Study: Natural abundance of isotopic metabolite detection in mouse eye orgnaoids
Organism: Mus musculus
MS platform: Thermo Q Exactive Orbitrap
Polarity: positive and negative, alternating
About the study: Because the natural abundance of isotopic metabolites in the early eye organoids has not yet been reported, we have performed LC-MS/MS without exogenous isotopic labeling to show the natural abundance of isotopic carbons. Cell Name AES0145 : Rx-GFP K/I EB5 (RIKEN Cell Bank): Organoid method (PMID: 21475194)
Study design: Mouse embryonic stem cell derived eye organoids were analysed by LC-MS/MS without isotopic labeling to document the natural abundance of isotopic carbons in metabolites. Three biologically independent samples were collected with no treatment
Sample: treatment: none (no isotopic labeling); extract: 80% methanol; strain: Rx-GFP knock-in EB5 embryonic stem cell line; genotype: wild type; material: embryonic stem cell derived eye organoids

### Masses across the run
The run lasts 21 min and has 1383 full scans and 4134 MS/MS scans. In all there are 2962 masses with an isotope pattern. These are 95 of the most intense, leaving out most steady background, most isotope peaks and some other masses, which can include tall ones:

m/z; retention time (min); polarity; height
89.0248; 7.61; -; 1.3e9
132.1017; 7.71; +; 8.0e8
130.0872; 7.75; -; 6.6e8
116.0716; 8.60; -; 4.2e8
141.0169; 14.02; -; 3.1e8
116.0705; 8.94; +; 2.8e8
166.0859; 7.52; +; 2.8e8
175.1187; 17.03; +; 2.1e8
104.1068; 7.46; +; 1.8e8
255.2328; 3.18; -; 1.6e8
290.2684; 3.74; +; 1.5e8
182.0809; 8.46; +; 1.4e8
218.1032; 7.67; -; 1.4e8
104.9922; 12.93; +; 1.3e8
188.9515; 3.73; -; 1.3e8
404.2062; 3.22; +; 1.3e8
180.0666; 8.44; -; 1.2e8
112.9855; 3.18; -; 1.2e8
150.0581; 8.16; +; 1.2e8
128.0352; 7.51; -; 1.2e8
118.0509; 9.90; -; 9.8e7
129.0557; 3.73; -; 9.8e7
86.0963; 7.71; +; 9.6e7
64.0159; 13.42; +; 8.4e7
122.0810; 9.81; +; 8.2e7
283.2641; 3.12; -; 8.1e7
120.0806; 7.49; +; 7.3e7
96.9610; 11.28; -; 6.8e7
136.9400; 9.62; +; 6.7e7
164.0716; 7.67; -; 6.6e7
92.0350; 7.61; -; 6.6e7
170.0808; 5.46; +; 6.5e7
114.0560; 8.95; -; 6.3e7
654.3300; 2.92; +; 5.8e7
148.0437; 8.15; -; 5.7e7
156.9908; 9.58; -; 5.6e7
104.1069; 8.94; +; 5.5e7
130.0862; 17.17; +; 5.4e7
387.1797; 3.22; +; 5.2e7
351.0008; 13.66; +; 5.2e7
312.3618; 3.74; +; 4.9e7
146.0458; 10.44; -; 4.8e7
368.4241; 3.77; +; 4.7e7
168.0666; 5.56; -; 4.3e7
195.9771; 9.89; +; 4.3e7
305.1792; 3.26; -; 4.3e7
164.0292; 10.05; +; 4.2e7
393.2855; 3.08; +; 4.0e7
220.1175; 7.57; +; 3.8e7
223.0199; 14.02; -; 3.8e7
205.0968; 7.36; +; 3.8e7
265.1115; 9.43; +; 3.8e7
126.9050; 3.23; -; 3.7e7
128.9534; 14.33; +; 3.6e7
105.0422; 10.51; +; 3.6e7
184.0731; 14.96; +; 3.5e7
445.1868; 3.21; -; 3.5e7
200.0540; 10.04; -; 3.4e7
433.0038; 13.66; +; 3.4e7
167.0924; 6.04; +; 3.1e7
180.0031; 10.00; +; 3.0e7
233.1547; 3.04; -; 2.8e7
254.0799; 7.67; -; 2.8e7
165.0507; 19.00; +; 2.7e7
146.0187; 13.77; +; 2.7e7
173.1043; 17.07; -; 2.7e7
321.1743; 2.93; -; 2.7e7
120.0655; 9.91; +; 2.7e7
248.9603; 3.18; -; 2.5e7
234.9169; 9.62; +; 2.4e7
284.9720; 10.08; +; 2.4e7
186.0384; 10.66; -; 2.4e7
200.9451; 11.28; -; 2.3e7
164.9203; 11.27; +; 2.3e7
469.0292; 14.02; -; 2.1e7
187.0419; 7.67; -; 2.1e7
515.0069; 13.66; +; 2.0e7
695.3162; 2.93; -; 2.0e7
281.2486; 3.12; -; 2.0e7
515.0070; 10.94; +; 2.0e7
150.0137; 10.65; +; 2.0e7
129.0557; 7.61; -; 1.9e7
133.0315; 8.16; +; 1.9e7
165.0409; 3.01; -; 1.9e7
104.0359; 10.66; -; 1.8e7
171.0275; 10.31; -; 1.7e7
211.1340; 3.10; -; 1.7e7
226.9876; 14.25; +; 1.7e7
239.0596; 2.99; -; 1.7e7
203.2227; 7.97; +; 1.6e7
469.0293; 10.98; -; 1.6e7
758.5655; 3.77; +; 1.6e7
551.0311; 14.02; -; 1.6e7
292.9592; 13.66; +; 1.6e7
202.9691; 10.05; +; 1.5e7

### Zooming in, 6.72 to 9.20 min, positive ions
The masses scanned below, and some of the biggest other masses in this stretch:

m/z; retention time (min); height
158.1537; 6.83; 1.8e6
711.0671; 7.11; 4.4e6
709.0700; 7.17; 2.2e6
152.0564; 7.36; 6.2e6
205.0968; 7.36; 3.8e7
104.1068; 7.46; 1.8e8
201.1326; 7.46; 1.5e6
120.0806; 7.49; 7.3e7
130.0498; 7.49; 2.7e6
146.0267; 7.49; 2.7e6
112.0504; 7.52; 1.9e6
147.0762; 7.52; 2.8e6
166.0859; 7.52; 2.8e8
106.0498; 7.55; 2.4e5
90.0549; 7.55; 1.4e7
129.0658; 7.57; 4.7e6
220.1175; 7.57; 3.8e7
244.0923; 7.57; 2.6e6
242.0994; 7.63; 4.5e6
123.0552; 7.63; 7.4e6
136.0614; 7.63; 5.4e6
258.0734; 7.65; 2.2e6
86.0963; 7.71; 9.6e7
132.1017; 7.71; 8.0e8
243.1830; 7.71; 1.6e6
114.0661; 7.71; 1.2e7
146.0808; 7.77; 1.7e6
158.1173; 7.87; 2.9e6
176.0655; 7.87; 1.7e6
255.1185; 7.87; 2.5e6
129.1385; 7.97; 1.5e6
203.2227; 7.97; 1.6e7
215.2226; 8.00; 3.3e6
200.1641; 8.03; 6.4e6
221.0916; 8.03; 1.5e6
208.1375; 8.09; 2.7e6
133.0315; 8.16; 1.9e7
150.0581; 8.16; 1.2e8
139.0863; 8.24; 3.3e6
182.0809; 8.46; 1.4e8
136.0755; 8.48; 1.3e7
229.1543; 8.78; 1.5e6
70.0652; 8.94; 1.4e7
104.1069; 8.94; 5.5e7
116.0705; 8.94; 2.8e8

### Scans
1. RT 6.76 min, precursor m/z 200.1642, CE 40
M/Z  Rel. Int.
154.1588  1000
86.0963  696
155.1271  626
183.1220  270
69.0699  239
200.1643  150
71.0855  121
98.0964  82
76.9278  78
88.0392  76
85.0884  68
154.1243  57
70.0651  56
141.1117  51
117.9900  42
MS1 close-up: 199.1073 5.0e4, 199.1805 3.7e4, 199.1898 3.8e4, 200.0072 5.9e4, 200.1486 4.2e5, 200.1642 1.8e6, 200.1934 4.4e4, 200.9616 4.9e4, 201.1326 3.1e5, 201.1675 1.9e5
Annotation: Ion formula C11H22NO2+; adduct and structure open. Estimated probability 1.00. Class: Carboxylic acids and derivatives.
Fragment ions:
  69.0699 C5H9+
  70.0651 C4H8N+
  71.0855 C5H11+
  86.0963 C5H12N+
  88.0392 C3H6NO2+
  98.0964 C6H12N+
  154.1588 C10H20N+
  200.1643 C11H22NO2+ (precursor)

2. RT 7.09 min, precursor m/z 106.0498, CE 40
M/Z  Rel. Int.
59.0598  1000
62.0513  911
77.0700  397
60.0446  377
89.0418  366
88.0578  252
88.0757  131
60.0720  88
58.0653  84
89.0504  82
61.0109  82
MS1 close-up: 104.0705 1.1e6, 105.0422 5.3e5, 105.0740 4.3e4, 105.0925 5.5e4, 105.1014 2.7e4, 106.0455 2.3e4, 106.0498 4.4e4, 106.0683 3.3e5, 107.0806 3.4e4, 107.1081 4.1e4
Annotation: Ion formula C3H8NO3+; adduct and structure open. The spectrum may be mixed.

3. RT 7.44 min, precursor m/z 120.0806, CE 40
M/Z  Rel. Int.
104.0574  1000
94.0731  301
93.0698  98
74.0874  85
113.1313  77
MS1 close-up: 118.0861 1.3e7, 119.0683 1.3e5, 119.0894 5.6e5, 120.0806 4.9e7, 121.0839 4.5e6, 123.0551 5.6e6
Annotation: Ion formula C8H10N+; adduct and structure open. A better scan would help confirm this. Some main peaks are unassigned, so the spectrum may be mixed.

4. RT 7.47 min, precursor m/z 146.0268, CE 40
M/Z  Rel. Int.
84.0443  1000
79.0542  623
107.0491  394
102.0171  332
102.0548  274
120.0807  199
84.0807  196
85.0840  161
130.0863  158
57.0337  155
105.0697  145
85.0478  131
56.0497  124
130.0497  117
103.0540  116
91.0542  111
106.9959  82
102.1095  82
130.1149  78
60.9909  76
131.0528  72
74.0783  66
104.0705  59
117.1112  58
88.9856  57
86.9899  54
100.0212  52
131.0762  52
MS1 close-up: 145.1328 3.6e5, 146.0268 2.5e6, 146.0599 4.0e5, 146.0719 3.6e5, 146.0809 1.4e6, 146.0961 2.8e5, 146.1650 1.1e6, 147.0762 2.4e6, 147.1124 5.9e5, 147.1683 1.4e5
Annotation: Tentative composition C5H8NO2S+. Some main peaks are unassigned, so the spectrum may be mixed. The spectrum may be mixed.

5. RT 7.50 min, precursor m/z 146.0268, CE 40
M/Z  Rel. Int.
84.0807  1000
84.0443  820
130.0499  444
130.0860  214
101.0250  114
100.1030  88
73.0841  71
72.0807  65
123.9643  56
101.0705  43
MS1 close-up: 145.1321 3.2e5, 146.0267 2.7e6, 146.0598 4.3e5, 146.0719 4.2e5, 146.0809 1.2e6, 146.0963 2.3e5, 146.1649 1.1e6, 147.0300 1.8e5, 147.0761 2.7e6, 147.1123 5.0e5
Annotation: Tentative composition C5H8NO2S+. Some main peaks are unassigned, so the spectrum may be mixed. The spectrum may be mixed.

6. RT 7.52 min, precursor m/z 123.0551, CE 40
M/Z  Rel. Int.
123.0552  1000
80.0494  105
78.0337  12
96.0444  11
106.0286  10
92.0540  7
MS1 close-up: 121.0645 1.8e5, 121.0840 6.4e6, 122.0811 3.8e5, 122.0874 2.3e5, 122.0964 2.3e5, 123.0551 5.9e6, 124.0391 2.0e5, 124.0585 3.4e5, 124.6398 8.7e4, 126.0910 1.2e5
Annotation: Likely Nicotinamide, NC(=O)c1cccnc1 or a close isomer (C6H6N2O, [M+H]+). Estimated probability 0.72. Class: Pyridines and derivatives.
Possible structures for C6H6N2O [M+H]+ (probability):
  Nicotinamide, NC(=O)c1cccnc1 (45%)
  something else (55%)
Fragment ions:
  78.0337 C5H4N+
  80.0494 C5H6N+
  96.0444 C5H6NO+
  106.0286 C6H4NO+
  123.0552 C6H7N2O+ (precursor)

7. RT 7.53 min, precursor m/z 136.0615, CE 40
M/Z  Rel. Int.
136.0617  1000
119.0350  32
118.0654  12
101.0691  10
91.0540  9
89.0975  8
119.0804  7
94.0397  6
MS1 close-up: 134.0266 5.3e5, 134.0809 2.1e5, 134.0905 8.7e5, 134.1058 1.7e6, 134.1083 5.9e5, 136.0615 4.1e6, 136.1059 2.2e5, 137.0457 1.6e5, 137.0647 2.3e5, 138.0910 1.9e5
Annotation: Ion formula C5H6N5+; adduct and structure open.

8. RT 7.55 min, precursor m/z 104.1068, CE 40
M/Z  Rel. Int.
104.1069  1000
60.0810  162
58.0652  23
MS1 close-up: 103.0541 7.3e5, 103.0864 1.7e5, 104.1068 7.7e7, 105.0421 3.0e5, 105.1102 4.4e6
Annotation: [M]+ of C5H14NO; a weak lead is Choline, C[N+](C)(C)CCO or something close to it. Estimated probability 0.62. Class: Organonitrogen compounds.
Possible structures for C5H14NO [M]+ (probability):
  Choline, C[N+](C)(C)CCO (47%)
  something else (53%)
Fragment ions:
  58.0652 C3H8N+
  60.0810 C3H10N+
  104.1069 C5H14NO+ (precursor)

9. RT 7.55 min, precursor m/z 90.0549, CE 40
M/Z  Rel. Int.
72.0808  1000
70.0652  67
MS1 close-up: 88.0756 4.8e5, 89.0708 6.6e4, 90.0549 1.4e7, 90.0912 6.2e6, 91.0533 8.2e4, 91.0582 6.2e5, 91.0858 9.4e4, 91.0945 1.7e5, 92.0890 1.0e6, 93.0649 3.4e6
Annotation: Ion formula C3H8NO2+; adduct and structure open. A better scan would help confirm this. Some main peaks are unassigned, so the spectrum may be mixed.

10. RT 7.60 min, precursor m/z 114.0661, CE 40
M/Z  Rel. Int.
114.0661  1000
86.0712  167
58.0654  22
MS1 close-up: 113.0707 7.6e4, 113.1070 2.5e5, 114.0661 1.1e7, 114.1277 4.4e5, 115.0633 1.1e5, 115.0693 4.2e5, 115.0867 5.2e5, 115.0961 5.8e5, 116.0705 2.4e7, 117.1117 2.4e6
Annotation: Ion formula C4H8N3O+; adduct and structure open. A better scan would help confirm this. Estimated probability 0.98.
Fragment ions:
  58.0654 C3H8N+
  86.0712 C3H8N3+
  114.0661 C4H8N3O+ (precursor)

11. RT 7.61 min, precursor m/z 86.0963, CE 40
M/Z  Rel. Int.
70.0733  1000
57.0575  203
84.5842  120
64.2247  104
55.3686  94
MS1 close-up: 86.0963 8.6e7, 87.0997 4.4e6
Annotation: Ion formula C5H12N+; adduct and structure open. A better scan would help confirm this. Some main peaks are unassigned, so the spectrum may be mixed.

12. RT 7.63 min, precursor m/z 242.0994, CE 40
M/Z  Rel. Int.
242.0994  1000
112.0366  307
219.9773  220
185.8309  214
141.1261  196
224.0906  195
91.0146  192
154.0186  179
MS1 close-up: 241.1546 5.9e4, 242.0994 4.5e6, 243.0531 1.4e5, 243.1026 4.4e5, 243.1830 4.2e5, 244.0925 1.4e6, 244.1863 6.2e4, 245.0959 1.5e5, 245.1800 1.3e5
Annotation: Tentatively pantothenic acid, CC(C)(CO)C(O)C(=O)NCCC(=O)O (C9H17NO5, [M+Na]+).

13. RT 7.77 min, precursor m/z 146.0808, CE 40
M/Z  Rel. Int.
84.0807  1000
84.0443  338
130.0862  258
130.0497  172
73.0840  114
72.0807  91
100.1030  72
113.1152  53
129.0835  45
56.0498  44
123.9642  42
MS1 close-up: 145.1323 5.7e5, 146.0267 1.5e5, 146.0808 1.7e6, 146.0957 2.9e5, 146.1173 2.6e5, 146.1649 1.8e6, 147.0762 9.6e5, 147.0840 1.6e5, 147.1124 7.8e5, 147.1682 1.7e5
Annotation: Ion C6H12NO3+, likely [M+H]+ of C6H11NO3; structure open. Estimated probability 0.85. The spectrum may be mixed.
Fragment ions:
  56.0498 C3H6N+
  72.0807 C4H10N+
  84.0443 C4H6NO+
  84.0807 C5H10N+
  130.0497 C5H8NO3+

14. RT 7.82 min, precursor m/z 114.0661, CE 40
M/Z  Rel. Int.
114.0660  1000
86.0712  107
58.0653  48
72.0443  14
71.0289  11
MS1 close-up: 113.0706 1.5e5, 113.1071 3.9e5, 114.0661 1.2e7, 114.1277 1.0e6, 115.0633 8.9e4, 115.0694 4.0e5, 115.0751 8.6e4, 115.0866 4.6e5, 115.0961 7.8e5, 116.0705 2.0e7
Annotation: Ion C4H8N3O+, likely [M+H]+ of C4H7N3O; structure open. Estimated probability 0.88.
Fragment ions:
  58.0653 C3H8N+
  72.0443 C3H6NO+
  86.0712 C3H8N3+
  114.0660 C4H8N3O+ (precursor)

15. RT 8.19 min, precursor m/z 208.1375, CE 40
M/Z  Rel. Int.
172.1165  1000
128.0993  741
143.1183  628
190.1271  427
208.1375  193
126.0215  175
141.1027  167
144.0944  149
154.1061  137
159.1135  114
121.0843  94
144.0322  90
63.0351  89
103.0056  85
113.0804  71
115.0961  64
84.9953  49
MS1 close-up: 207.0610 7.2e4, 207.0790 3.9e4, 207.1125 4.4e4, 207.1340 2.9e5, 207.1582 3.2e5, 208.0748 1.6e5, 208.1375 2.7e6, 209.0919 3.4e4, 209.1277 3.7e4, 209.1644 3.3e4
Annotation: Neutral losses: H2O to 190.1271, 2 H2O to 172.1165, 3 H2O to 154.1061.

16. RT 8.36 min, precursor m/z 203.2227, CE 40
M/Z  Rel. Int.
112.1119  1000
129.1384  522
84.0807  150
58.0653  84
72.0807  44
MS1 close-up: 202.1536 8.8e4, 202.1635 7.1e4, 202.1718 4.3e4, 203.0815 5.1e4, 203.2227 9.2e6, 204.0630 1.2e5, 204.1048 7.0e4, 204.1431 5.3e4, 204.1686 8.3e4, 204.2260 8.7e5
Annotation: Ion formula C10H27N4+; adduct and structure open. Some main peaks are unassigned, so the spectrum may be mixed.

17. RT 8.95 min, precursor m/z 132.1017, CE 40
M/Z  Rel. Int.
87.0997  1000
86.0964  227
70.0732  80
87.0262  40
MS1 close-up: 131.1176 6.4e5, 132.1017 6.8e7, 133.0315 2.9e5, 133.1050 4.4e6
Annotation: Ion formula C6H14NO2+; adduct and structure open. Some main peaks are unassigned, so the spectrum may be mixed.

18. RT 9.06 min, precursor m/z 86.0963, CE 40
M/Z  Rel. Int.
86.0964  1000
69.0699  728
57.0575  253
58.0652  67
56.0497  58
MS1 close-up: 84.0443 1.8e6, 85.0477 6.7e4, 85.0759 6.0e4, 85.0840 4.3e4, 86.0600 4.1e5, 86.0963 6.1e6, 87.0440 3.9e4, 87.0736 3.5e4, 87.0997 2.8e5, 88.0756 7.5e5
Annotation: Comes out with scan 17, whose fragments include this mass, so it may be a piece formed before the scan. Going by this scan only: Ion C5H12N+, likely [M+H]+ of C5H11N; structure open. Estimated probability 0.82.
Fragment ions:
  56.0497 C3H6N+
  58.0652 C3H8N+
  69.0699 C5H9+
  86.0964 C5H12N+ (precursor)

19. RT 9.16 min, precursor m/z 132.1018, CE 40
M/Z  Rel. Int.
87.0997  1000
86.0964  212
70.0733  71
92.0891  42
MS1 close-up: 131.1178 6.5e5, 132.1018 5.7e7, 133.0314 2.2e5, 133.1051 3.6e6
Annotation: Ion formula C6H14NO2+; adduct and structure open. Some main peaks are unassigned, so the spectrum may be mixed.

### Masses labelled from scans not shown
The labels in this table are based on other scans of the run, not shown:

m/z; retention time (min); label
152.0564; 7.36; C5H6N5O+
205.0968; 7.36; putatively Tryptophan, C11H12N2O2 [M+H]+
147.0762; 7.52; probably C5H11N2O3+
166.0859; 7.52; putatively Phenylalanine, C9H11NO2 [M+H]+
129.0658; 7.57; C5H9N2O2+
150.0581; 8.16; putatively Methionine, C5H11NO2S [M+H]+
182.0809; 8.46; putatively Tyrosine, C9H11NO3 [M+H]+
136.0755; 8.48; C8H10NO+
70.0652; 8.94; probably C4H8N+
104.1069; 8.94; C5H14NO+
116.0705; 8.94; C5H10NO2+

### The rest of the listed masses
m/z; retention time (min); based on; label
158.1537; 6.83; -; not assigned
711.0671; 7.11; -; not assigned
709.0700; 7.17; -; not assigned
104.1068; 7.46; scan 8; tentatively Choline or an isomer, C5H14NO [M]+
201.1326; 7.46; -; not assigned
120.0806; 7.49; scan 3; probably C8H10N+ (the spectrum may be mixed)
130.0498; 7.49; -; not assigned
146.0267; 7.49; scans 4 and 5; tentatively C5H8NO2S+ (the spectrum may be mixed)
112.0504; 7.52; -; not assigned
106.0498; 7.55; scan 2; probably C3H8NO3+ (the spectrum may be mixed)
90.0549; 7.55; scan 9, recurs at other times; probably C3H8NO2+ (the spectrum may be mixed) (perhaps background, or a peak's tail)
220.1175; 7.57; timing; probably [M+H]+ of the molecule that gives 242.0994 (tentatively pantothenic acid)
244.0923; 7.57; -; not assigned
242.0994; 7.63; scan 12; tentatively pantothenic acid, C9H17NO5 [M+Na]+
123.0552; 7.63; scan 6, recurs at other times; likely Nicotinamide or an isomer, C6H6N2O [M+H]+ (perhaps background, or a peak's tail)
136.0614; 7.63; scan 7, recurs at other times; probably C5H6N5+ (perhaps background, or a peak's tail)
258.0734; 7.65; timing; probably [M+K]+ of the molecule that gives 242.0994 (tentatively pantothenic acid)
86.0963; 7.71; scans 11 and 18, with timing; C5H12N+, probably an in-source fragment of the molecule that gives 132.1017 (C6H14NO2+)
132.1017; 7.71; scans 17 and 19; probably C6H14NO2+ (the spectrum may be mixed)
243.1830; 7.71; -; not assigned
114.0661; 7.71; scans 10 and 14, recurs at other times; probably C4H7N3O [M+H]+ (perhaps background, or a peak's tail)
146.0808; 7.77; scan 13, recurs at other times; probably C6H11NO3 [M+H]+ (the spectrum may be mixed) (perhaps background, or a peak's tail)
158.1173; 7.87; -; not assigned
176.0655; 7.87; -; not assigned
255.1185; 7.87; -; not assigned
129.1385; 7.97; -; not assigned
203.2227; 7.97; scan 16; probably C10H27N4+ (the spectrum may be mixed)
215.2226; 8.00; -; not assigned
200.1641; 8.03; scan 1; C11H22NO2+
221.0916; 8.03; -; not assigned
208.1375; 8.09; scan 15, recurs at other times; not assigned (perhaps background, or a peak's tail)
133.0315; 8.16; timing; probably [M+H-NH3]+ of the molecule that gives 150.0581 (putatively Methionine)
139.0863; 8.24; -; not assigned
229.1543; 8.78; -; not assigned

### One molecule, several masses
- At 7.63 min, 3 masses probably come from one molecule, tentatively pantothenic acid (C9H17NO5): 242.0994 [M+Na]+, 220.1175 [M+H]+ and 258.0734 [M+K]+.
- At 8.16 min, 2 masses probably come from one molecule, putatively Methionine (C5H11NO2S): 150.0581 [M+H]+ and 133.0315 [M+H-NH3]+.